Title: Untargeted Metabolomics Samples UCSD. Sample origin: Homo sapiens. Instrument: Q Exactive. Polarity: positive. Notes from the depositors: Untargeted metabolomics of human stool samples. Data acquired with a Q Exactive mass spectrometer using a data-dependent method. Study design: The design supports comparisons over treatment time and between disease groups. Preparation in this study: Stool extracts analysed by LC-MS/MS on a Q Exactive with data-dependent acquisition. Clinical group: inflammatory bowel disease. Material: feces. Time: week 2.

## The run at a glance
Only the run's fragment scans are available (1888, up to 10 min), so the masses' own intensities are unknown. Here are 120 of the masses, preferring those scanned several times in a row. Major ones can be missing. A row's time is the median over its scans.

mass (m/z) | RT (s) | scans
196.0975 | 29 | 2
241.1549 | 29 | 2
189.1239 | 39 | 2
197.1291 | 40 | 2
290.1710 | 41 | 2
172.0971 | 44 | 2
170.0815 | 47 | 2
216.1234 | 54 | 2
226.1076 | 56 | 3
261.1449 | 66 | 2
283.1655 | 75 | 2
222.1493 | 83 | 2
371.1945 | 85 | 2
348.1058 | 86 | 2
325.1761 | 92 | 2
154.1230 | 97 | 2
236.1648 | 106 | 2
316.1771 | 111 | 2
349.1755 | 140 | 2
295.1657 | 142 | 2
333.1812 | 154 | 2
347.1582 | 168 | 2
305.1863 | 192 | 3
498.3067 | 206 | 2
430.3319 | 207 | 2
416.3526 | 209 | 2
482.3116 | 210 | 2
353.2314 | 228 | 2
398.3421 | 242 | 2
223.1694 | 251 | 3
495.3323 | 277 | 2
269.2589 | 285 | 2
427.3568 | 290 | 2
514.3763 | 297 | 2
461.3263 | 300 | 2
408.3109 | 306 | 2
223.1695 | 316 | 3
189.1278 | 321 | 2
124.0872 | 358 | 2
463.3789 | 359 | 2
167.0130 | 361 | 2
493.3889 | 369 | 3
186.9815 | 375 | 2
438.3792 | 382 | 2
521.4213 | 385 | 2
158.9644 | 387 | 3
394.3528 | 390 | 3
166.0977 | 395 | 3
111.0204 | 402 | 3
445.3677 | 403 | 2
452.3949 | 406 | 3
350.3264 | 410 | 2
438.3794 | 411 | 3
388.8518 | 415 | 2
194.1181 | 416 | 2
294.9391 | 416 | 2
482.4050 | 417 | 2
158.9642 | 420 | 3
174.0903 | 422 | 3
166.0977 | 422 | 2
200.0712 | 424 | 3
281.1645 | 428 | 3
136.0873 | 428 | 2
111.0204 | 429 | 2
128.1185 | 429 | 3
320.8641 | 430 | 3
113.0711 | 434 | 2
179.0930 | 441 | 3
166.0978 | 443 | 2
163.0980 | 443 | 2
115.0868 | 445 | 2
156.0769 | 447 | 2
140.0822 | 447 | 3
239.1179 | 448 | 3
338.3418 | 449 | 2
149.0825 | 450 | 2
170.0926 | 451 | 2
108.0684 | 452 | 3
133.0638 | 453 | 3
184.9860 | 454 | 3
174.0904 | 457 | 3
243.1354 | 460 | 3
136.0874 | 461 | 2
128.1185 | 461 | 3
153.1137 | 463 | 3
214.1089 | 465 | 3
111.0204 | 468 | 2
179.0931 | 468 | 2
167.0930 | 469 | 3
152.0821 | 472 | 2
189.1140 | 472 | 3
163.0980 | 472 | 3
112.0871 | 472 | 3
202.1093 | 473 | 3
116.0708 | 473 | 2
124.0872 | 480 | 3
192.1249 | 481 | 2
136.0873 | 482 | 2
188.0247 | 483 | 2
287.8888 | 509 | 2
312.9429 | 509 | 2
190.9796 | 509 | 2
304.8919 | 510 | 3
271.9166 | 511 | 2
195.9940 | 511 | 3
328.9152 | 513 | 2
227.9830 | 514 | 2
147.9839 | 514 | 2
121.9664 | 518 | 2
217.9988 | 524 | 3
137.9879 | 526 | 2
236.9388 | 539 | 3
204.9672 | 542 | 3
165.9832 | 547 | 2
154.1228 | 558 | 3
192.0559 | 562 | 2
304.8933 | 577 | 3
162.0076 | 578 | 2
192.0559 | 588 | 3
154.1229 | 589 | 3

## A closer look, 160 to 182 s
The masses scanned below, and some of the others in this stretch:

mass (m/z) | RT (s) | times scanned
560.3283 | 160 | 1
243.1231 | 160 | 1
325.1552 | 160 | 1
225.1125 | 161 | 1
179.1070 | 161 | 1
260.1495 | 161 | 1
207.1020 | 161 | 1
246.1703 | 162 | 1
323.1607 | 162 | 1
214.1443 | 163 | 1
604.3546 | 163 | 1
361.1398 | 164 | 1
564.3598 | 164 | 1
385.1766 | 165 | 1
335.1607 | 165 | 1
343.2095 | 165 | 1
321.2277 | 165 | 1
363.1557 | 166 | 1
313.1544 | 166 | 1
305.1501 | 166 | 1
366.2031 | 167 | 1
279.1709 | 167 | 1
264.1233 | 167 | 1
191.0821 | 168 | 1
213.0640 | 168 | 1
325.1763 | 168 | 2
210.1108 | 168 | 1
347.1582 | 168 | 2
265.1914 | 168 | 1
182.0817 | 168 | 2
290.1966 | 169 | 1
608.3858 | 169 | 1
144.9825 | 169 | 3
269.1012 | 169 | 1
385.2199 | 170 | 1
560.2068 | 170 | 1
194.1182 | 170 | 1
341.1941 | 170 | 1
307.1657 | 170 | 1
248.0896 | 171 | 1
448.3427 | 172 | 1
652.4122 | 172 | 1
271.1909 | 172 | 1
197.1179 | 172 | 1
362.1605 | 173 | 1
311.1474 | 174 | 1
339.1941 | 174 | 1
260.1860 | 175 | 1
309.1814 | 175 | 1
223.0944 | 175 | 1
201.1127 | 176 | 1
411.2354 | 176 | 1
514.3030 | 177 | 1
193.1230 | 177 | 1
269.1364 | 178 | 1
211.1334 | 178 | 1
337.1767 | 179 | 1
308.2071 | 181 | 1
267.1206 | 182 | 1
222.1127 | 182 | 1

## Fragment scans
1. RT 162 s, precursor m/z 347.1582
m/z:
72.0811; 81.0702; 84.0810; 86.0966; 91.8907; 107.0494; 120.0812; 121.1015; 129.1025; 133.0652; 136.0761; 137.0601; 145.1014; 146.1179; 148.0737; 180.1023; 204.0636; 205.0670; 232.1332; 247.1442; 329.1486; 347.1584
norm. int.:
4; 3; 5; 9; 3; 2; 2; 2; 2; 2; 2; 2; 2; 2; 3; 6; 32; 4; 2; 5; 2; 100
Ion formula probably C16H24N2NaO5+. This ion alone may not settle the call. Estimated probability 0.75.
Fragment ions: m/z 347.1584 C16H24N2NaO5+ precursor | m/z 329.1486 C16H22N2NaO4+ loss of H2O | m/z 247.1442 C14H19N2O2+ | m/z 232.1332 C14H18NO2+ | m/z 204.0636 C9H11NNaO3+ | m/z 180.1023 C10H14NO2+ | m/z 148.0737 C7H11NNaO+ | m/z 146.1179 C7H16NO2+ | m/z 145.1014 C11H13+ | m/z 137.0601 C8H9O2+ | m/z 136.0761 C8H10NO+ | m/z 133.0652 C9H9O+ | m/z 129.1025 C6H13N2O+ | m/z 121.1015 C9H13+ | m/z 120.0812 C8H10N+ | m/z 107.0494 C7H7O+ | m/z 86.0966 C5H12N+ | m/z 84.0810 C5H10N+ | m/z 81.0702 C6H9+ | m/z 72.0811 C4H10N+

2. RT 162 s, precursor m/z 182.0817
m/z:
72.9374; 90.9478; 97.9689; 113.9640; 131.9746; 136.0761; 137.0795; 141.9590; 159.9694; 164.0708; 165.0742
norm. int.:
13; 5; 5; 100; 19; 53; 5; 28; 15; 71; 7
Ion formula probably C9H12NO3+. Much of the strong signal is not assigned to this ion.

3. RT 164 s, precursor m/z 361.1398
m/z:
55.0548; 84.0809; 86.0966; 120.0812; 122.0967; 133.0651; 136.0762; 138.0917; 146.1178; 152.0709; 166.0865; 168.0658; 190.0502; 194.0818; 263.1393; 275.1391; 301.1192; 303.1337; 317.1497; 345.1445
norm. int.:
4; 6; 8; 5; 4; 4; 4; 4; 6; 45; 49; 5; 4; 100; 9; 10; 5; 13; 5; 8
C18H21N2O6+; most likely C18H20N2O6 as [M+H]+. No structure assigned. Estimated probability 0.71.
Fragment ions: m/z 317.1497 C17H21N2O4+ loss of CO2 | m/z 303.1337 C16H19N2O4+ loss of C2H2O2 | m/z 301.1192 C16H17N2O4+ loss of C2H4O2 | m/z 275.1391 C15H19N2O3+ loss of C3H2O3 | m/z 263.1393 C14H19N2O3+ loss of C4H2O3 | m/z 194.0818 C10H12NO3+ | m/z 190.0502 C10H8NO3+ | m/z 168.0658 C8H10NO3+ | m/z 166.0865 C9H12NO2+ | m/z 152.0709 C8H10NO2+ | m/z 138.0917 C8H12NO+ | m/z 136.0762 C8H10NO+ | m/z 133.0651 C9H9O+ | m/z 122.0967 C8H12N+ | m/z 120.0812 C8H10N+ | m/z 86.0966 C5H12N+ | m/z 84.0809 C5H10N+ | m/z 55.0548 C4H7+
Structure candidates for C18H20N2O6 [M+H]+, most likely first: O=C(O)C(NCCNC(C(=O)O)c1ccccc1O)c1ccccc1O 6% | O=C(O)CN(CCN(CC(=O)O)c1ccccc1O)c1ccccc1O 4% | not listed 90%

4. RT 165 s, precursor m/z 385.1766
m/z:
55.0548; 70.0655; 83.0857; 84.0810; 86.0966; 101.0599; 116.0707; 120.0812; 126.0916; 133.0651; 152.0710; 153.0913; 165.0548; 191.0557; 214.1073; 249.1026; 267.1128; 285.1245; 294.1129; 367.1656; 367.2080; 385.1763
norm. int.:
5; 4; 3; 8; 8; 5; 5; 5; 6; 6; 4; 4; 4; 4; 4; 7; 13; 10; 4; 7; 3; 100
C21H25N2O5+; most likely C21H24N2O5 as [M+H]+. No structure assigned. Estimated probability 0.80.
Fragment ions: m/z 385.1763 C21H25N2O5+ precursor | m/z 367.1656 C21H23N2O4+ loss of H2O | m/z 294.1129 C18H16NO3+ loss of C3H9NO2 | m/z 285.1245 C16H17N2O3+ | m/z 267.1128 C16H15N2O2+ | m/z 249.1026 C16H13N2O+ | m/z 214.1073 C10H16NO4+ | m/z 165.0548 C9H9O3+ | m/z 153.0913 C9H13O2+ | m/z 152.0710 C8H10NO2+ | m/z 133.0651 C9H9O+ | m/z 126.0916 C7H12NO+ | m/z 120.0812 C8H10N+ | m/z 116.0707 C5H10NO2+ | m/z 101.0599 C5H9O2+ | m/z 86.0966 C5H12N+ | m/z 84.0810 C5H10N+ | m/z 83.0857 C6H11+ | m/z 70.0655 C4H8N+ | m/z 55.0548 C4H7+

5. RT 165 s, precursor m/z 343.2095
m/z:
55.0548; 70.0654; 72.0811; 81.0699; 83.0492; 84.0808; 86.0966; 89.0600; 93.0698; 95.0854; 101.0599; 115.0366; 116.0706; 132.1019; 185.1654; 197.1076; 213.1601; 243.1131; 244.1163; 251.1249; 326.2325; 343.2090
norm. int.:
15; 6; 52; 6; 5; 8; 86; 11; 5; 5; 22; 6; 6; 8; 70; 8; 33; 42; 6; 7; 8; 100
Ion formula probably C14H27N6O4+. This spectrum alone may not be enough to confirm it. Estimated probability 0.62.
Fragment ions: m/z 343.2090 C14H27N6O4+ precursor | m/z 213.1601 C11H21N2O2+ | m/z 185.1654 C10H21N2O+ | m/z 132.1019 C6H14NO2+ | m/z 116.0706 C5H10NO2+ | m/z 101.0599 C5H9O2+ | m/z 95.0854 C7H11+ | m/z 93.0698 C7H9+ | m/z 86.0966 C5H12N+ | m/z 84.0808 C5H10N+ | m/z 83.0492 C5H7O+ | m/z 81.0699 C6H9+ | m/z 72.0811 C4H10N+ | m/z 70.0654 C4H8N+ | m/z 55.0548 C4H7+
Structure candidates for C14H26N6O4 [M+H]+, most likely first: alanylprolylarginine, CC(N)C(=O)N1CCCC1C(=O)NC(CCCN=C(N)N)C(=O)O 30% | not listed 70%

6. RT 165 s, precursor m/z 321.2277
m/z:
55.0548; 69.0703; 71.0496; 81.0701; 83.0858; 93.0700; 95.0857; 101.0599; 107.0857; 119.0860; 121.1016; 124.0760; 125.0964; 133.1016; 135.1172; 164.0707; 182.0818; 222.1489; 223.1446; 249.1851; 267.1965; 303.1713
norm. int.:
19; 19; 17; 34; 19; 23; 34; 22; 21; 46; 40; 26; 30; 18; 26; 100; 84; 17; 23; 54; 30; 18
Neutral losses: 3 H2O to 267.1965. Fragments with one fitting formula: 124.0760 C7H10NO+, 121.1016 C9H13+, 119.0860 C9H11+, 107.0857 C8H11+, 101.0599 C5H9O2+, 95.0857 C7H11+, 93.0700 C7H9+, 83.0858 C6H11+, 81.0701 C6H9+, 71.0496 C4H7O+, 69.0703 C5H9+, 55.0548 C4H7+. No confident formula. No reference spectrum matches.

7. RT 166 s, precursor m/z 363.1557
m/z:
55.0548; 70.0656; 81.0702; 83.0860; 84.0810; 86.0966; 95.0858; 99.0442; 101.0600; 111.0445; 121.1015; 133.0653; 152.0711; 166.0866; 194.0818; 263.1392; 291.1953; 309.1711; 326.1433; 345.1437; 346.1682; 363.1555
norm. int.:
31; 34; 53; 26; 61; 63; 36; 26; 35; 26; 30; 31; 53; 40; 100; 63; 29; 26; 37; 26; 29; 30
Ion formula probably C18H23N2O6+. Estimated probability 0.59.
Fragment ions: m/z 363.1555 C18H23N2O6+ precursor | m/z 263.1392 C14H19N2O3+ | m/z 194.0818 C10H12NO3+ | m/z 166.0866 C9H12NO2+ | m/z 152.0711 C8H10NO2+ | m/z 133.0653 C9H9O+ | m/z 121.1015 C9H13+ | m/z 111.0445 C6H7O2+ | m/z 101.0600 C5H9O2+ | m/z 99.0442 C5H7O2+ | m/z 95.0858 C7H11+ | m/z 86.0966 C5H12N+ | m/z 84.0810 C5H10N+ | m/z 83.0860 C6H11+ | m/z 81.0702 C6H9+ | m/z 70.0656 C4H8N+ | m/z 55.0548 C4H7+

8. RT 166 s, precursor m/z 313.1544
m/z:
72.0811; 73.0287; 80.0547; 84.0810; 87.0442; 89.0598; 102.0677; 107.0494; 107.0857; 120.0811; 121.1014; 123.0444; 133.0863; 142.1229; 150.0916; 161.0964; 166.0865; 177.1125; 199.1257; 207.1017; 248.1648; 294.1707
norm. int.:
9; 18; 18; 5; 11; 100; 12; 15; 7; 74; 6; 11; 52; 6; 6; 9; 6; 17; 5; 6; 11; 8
Likely Phe-Phe, NC(Cc1ccccc1)C(=O)NC(Cc1ccccc1)C(=O)O or a close isomer (C18H20N2O3, [M+H]+). Estimated probability 0.84.
Fragment ions: m/z 207.1017 C12H15O3+ | m/z 166.0865 C9H12NO2+ | m/z 161.0964 C11H13O+ | m/z 150.0916 C9H12NO+ | m/z 142.1229 C8H16NO+ | m/z 123.0444 C7H7O2+ | m/z 121.1014 C9H13+ | m/z 120.0811 C8H10N+ | m/z 107.0857 C8H11+ | m/z 107.0494 C7H7O+ | m/z 87.0442 C4H7O2+ | m/z 84.0810 C5H10N+ | m/z 73.0287 C3H5O2+ | m/z 72.0811 C4H10N+

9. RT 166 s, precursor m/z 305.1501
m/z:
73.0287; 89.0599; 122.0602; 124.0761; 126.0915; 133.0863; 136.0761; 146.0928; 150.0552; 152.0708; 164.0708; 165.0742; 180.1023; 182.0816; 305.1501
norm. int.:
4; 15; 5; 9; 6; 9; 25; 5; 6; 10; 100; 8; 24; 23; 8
The ion is C16H21N2O4+. Estimated probability 1.00.
Fragment ions: m/z 305.1501 C16H21N2O4+ precursor | m/z 182.0816 C9H12NO3+ | m/z 180.1023 C10H14NO2+ | m/z 164.0708 C9H10NO2+ | m/z 152.0708 C8H10NO2+ | m/z 150.0552 C8H8NO2+ | m/z 136.0761 C8H10NO+ | m/z 126.0915 C7H12NO+ | m/z 124.0761 C7H10NO+ | m/z 122.0602 C7H8NO+ | m/z 73.0287 C3H5O2+

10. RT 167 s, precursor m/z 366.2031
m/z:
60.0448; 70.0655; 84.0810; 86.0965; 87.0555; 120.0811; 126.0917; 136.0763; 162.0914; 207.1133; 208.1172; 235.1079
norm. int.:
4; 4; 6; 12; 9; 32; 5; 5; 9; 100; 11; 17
C18H28N3O5+; most likely C18H27N3O5 as [M+H]+. No structure assigned. Estimated probability 0.97.
Fragment ions: m/z 235.1079 C12H15N2O3+ | m/z 207.1133 C11H15N2O2+ | m/z 162.0914 C10H12NO+ | m/z 136.0763 C8H10NO+ | m/z 126.0917 C7H12NO+ | m/z 120.0811 C8H10N+ | m/z 87.0555 C3H7N2O+ | m/z 86.0965 C5H12N+ | m/z 84.0810 C5H10N+ | m/z 70.0655 C4H8N+ | m/z 60.0448 C2H6NO+
Structure candidates for C18H27N3O5 [M+H]+, most likely first: Ser-Phe-Leu, CC(C)CC(NC(=O)C(Cc1ccccc1)NC(=O)C(N)CO)C(=O)O 20% | Ser-Phe-Ile, CCC(C)C(NC(=O)C(Cc1ccccc1)NC(=O)C(N)CO)C(=O)O 14% | not listed 66%

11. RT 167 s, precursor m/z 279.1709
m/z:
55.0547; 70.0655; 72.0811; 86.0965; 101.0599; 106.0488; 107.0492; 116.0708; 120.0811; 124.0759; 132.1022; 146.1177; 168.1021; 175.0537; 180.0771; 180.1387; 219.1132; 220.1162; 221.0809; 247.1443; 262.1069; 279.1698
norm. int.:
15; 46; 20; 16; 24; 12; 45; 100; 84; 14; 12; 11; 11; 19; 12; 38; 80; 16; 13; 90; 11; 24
C15H23N2O3+; most likely C15H22N2O3 as [M+H]+. No structure assigned. Estimated probability 0.87. Class: Carboxylic acids and derivatives. A better scan would help confirm this.
Fragment ions: m/z 279.1698 C15H23N2O3+ precursor | m/z 247.1443 C14H19N2O2+ loss of CH4O | m/z 219.1132 C12H15N2O2+ loss of C3H8O | m/z 180.1387 C11H18NO+ loss of C4H5NO2 | m/z 168.1021 C9H14NO2+ | m/z 146.1177 C7H16NO2+ | m/z 132.1022 C6H14NO2+ | m/z 124.0759 C7H10NO+ | m/z 120.0811 C8H10N+ | m/z 116.0708 C5H10NO2+ | m/z 107.0492 C7H7O+ | m/z 101.0599 C5H9O2+ | m/z 86.0965 C5H12N+ | m/z 72.0811 C4H10N+ | m/z 70.0655 C4H8N+ | m/z 55.0547 C4H7+
Structure candidates for C15H22N2O3 [M+H]+, most likely first: COC(=O)C(Cc1ccccc1)NC(=O)C(N)C(C)C 18% | not listed 82%

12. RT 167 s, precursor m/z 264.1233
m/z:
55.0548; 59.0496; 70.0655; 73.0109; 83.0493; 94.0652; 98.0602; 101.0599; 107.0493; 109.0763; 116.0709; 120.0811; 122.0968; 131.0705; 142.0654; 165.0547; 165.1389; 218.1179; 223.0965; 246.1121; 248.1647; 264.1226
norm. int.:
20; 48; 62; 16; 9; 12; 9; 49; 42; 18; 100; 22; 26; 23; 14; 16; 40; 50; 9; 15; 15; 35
C14H18NO4+; most likely C14H17NO4 as [M+H]+. No structure assigned. Estimated probability 0.96.
Fragment ions: m/z 264.1226 C14H18NO4+ precursor | m/z 246.1121 C14H16NO3+ loss of H2O | m/z 223.0965 C12H15O4+ loss of C2H3N | m/z 218.1179 C13H16NO2+ loss of CH2O2 | m/z 165.0547 C9H9O3+ loss of C5H9NO | m/z 142.0654 C10H8N+ | m/z 131.0705 C6H11O3+ | m/z 122.0968 C8H12N+ | m/z 120.0811 C8H10N+ | m/z 116.0709 C5H10NO2+ | m/z 107.0493 C7H7O+ | m/z 101.0599 C5H9O2+ | m/z 98.0602 C5H8NO+ | m/z 94.0652 C6H8N+ | m/z 83.0493 C5H7O+ | m/z 70.0655 C4H8N+ | m/z 59.0496 C3H7O+ | m/z 55.0548 C4H7+

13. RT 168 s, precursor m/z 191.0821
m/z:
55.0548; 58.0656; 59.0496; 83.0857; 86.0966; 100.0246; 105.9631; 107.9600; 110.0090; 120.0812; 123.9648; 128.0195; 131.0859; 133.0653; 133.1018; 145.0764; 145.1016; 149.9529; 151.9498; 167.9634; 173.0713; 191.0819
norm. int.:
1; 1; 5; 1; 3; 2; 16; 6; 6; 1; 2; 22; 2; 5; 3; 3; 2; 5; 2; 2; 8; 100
Ion formula probably C10H11N2O2+. May be an in-source fragment.

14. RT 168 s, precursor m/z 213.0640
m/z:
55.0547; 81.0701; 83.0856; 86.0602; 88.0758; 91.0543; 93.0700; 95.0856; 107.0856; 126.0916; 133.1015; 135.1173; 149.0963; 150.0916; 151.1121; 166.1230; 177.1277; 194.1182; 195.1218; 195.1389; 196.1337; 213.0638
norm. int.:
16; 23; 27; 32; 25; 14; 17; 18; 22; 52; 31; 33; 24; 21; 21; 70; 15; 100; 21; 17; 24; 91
Fragments with one fitting formula: 93.0700 C7H9+, 91.0543 C7H7+, 88.0758 C4H10NO+, 86.0602 C4H8NO+, 81.0701 C6H9+, 55.0547 C4H7+. No confident formula. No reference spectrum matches.

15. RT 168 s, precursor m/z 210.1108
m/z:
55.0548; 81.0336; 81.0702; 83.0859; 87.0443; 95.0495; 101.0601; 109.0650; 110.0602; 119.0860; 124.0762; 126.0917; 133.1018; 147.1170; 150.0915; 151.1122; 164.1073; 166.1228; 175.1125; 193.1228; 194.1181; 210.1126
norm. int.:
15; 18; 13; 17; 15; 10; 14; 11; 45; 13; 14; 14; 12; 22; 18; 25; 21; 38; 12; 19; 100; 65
Ion formula probably C11H16NO3+. Estimated probability 0.83.
Fragment ions: m/z 210.1126 C11H16NO3+ precursor | m/z 166.1228 C10H16NO+ loss of CO2 | m/z 164.1073 C10H14NO+ loss of CH2O2 | m/z 151.1122 C10H15O+ loss of CHNO2 | m/z 150.0915 C9H12NO+ loss of C2H4O2 | m/z 133.1018 C10H13+ loss of CH3NO3 | m/z 126.0917 C7H12NO+ loss of C4H4O2 | m/z 124.0762 C7H10NO+ loss of C4H6O2 | m/z 119.0860 C9H11+ loss of C2H5NO3 | m/z 110.0602 C6H8NO+ | m/z 109.0650 C7H9O+ | m/z 101.0601 C5H9O2+ | m/z 95.0495 C6H7O+ | m/z 87.0443 C4H7O2+ | m/z 83.0859 C6H11+ | m/z 81.0702 C6H9+ | m/z 81.0336 C5H5O+ | m/z 55.0548 C4H7+

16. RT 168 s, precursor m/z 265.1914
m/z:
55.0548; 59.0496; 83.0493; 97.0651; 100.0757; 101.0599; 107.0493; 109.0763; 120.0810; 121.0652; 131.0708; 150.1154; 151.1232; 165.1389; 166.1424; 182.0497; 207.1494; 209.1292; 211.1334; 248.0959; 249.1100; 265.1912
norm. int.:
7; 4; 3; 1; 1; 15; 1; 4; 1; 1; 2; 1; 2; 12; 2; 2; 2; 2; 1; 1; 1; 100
Ion formula probably C15H25N2O2+. Estimated probability 0.63.
Fragment ions: m/z 265.1912 C15H25N2O2+ precursor | m/z 209.1292 C11H17N2O2+ loss of C4H8 | m/z 207.1494 C12H19N2O+ loss of C3H6O | m/z 165.1389 C10H17N2+ | m/z 151.1232 C9H15N2+ | m/z 121.0652 C8H9O+ | m/z 120.0810 C8H10N+ | m/z 109.0763 C6H9N2+ | m/z 107.0493 C7H7O+ | m/z 101.0599 C5H9O2+ | m/z 100.0757 C5H10NO+ | m/z 97.0651 C6H9O+ | m/z 83.0493 C5H7O+ | m/z 59.0496 C3H7O+ | m/z 55.0548 C4H7+

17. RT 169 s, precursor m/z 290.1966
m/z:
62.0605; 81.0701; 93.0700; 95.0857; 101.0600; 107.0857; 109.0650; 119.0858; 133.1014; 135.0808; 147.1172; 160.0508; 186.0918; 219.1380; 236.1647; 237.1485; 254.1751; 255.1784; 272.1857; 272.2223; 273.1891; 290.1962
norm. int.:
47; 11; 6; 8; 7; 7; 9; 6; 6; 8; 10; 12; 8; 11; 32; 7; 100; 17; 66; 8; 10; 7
C14H28NO5+; most likely C14H27NO5 as [M+H]+. No structure assigned. Estimated probability 0.95.
Fragment ions: m/z 290.1962 C14H28NO5+ precursor | m/z 272.1857 C14H26NO4+ loss of H2O | m/z 254.1751 C14H24NO3+ loss of 2 H2O | m/z 237.1485 C14H21O3+ loss of 2 H2O + NH3 | m/z 236.1647 C14H22NO2+ loss of 3 H2O | m/z 219.1380 C14H19O2+ | m/z 147.1172 C11H15+ | m/z 135.0808 C9H11O+ | m/z 133.1014 C10H13+ | m/z 119.0858 C9H11+ | m/z 109.0650 C7H9O+ | m/z 107.0857 C8H11+ | m/z 101.0600 C5H9O2+ | m/z 95.0857 C7H11+ | m/z 93.0700 C7H9+ | m/z 81.0701 C6H9+ | m/z 62.0605 C2H8NO+

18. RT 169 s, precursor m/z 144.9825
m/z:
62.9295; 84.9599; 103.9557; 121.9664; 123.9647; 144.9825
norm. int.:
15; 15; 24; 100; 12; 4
Reads as inorganic or metal-containing ion. Estimated probability 0.80.

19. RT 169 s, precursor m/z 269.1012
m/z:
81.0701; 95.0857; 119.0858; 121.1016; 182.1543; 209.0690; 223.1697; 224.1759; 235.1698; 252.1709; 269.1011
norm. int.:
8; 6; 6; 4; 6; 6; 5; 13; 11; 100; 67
Fragments with one fitting formula: 119.0858 C9H11+, 95.0857 C7H11+, 81.0701 C6H9+. No confident formula. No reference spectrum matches.

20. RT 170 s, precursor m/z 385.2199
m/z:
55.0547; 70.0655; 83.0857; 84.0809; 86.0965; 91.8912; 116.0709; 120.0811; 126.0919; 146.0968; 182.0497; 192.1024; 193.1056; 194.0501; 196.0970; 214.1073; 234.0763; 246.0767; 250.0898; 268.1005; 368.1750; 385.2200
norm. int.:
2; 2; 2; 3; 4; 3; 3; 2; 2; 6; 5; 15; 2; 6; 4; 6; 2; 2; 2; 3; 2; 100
Fragments with one fitting formula: 146.0968 C10H12N+, 126.0919 C7H12NO+, 120.0811 C8H10N+, 116.0709 C5H10NO2+, 86.0965 C5H12N+, 84.0809 C5H10N+, 83.0857 C6H11+, 70.0655 C4H8N+, 55.0547 C4H7+. No confident formula. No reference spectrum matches.

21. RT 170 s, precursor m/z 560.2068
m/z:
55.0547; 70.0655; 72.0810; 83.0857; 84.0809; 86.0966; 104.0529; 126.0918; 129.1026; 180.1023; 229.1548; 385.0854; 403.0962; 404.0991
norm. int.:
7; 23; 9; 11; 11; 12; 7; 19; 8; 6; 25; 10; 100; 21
Fragments with one fitting formula: 129.1026 C6H13N2O+, 126.0918 C7H12NO+, 86.0966 C5H12N+, 84.0809 C5H10N+, 83.0857 C6H11+, 72.0810 C4H10N+, 70.0655 C4H8N+, 55.0547 C4H7+. Formula candidates: C27H34N3O8S+ 0.16. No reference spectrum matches.

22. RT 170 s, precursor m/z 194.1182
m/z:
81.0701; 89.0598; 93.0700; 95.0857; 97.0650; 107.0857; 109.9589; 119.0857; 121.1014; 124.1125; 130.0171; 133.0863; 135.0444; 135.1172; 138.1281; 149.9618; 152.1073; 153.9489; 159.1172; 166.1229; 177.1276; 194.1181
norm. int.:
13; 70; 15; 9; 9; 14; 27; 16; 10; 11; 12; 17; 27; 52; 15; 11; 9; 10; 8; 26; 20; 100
Ion formula probably C11H16NO2+. Estimated probability 0.63.
Fragment ions: m/z 194.1181 C11H16NO2+ precursor | m/z 166.1229 C10H16NO+ loss of CO | m/z 152.1073 C9H14NO+ loss of C2H2O | m/z 138.1281 C9H16N+ loss of C2O2 | m/z 135.1172 C10H15+ loss of CHNO2 | m/z 135.0444 C8H7O2+ loss of C3H9N | m/z 124.1125 C8H14N+ loss of C3H2O2 | m/z 121.1014 C9H13+ loss of C2H3NO2 | m/z 119.0857 C9H11+ loss of C2H5NO2 | m/z 107.0857 C8H11+ loss of C3H5NO2 | m/z 97.0650 C6H9O+ loss of C5H7NO | m/z 95.0857 C7H11+ loss of C4H5NO2 | m/z 93.0700 C7H9+ | m/z 81.0701 C6H9+

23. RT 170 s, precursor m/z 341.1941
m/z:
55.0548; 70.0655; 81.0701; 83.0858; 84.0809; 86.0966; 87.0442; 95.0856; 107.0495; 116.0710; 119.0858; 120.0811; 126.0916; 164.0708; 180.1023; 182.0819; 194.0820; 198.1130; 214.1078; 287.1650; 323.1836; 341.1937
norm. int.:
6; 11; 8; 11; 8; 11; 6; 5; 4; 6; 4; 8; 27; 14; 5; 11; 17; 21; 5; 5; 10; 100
Neutral losses: H2O to 323.1836. Fragments with one fitting formula: 126.0916 C7H12NO+, 120.0811 C8H10N+, 119.0858 C9H11+, 116.0710 C5H10NO2+, 107.0495 C7H7O+, 95.0856 C7H11+, 87.0442 C4H7O2+, 86.0966 C5H12N+, 84.0809 C5H10N+, 83.0858 C6H11+, 81.0701 C6H9+, 70.0655 C4H8N+, 55.0548 C4H7+. No confident formula. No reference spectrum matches.

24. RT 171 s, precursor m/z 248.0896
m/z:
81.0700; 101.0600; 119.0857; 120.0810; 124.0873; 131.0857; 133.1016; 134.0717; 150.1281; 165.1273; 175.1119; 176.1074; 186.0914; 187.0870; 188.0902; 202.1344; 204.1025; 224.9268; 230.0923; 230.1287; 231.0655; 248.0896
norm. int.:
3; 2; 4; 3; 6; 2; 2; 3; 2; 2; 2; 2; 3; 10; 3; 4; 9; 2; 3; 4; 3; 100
The ion is C11H15NNaO4+. This ion alone may not settle the call.

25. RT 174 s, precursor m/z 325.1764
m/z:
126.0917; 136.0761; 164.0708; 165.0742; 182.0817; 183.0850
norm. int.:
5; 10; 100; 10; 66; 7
Ion formula probably C16H25N2O5+. This ion alone may not settle the call. Estimated probability 0.78.
Fragment ions: m/z 182.0817 C9H12NO3+ | m/z 164.0708 C9H10NO2+ | m/z 136.0761 C8H10NO+ | m/z 126.0917 C7H12NO+

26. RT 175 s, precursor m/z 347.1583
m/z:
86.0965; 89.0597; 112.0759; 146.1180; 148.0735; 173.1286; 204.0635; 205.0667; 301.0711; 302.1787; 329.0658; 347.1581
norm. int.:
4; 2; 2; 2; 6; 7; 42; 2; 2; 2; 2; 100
Fragments with one fitting formula: 173.1286 C8H17N2O2+, 146.1180 C7H16NO2+, 89.0597 C4H9O2+, 86.0965 C5H12N+. Formula candidates: C16H24N2NaO5+ 0.23. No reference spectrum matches.

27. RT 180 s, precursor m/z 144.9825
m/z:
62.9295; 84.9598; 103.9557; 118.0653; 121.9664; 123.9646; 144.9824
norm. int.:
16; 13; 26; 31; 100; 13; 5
Reads as inorganic or metal-containing ion. Estimated probability 0.80.

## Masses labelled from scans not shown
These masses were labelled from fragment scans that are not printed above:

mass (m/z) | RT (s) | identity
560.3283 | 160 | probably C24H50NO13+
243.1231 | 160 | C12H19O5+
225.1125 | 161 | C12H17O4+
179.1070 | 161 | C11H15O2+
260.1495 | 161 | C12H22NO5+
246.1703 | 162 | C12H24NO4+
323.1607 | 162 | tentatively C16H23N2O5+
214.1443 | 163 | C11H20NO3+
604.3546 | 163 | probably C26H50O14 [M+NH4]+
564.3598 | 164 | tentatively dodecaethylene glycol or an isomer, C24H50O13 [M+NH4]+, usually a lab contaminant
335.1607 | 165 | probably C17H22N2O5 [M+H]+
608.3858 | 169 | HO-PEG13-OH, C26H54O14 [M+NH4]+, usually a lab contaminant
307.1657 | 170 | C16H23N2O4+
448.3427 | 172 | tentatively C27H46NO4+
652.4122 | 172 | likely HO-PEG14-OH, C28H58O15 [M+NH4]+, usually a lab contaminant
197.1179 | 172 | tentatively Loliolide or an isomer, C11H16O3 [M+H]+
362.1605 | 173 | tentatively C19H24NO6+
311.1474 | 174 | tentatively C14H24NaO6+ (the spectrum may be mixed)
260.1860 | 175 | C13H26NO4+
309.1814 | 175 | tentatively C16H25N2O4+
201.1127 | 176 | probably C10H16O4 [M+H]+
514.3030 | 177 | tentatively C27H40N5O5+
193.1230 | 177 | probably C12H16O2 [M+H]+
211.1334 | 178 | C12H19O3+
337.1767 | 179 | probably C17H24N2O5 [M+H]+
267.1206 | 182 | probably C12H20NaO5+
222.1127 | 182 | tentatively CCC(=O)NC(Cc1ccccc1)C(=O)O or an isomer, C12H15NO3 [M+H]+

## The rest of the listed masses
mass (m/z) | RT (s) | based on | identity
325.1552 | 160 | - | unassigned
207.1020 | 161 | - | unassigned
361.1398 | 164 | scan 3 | probably C18H20N2O6 [M+H]+
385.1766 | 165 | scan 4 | probably C21H24N2O5 [M+H]+
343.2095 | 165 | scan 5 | tentatively C14H27N6O4+
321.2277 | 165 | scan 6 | unassigned
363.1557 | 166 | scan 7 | tentatively C18H23N2O6+
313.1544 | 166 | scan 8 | likely Phe-Phe or an isomer, C18H20N2O3 [M+H]+
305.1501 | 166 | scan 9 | C16H21N2O4+
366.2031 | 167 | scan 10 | probably C18H27N3O5 [M+H]+
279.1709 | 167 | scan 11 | probably C15H22N2O3 [M+H]+
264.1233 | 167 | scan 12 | probably C14H17NO4 [M+H]+
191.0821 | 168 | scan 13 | tentatively C10H11N2O2+
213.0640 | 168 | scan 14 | unassigned
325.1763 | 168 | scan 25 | tentatively C16H25N2O5+
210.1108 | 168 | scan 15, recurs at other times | tentatively C11H16NO3+ (perhaps background, or a peak's tail)
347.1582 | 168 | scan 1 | tentatively C16H24N2NaO5+
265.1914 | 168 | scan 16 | tentatively C15H25N2O2+
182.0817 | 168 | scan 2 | tentatively C9H12NO3+ (the spectrum may be mixed)
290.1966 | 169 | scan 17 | probably C14H27NO5 [M+H]+
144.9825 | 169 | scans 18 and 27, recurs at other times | probably an inorganic or metal-containing ion (perhaps background, or a peak's tail)
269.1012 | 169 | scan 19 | unassigned
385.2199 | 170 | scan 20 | unassigned
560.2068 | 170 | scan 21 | unassigned
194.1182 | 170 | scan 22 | tentatively C11H16NO2+
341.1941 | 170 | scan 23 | unassigned
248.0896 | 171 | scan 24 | probably C11H15NNaO4+
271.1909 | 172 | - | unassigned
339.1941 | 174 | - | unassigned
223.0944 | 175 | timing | probably [M+Na]+ of the molecule that gives 201.1127 (C10H16O4)
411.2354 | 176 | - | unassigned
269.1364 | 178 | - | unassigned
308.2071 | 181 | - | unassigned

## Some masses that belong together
- At 176 s, 2 masses probably come from one molecule, C10H16O4: 201.1127 [M+H]+ and 223.0944 [M+Na]+.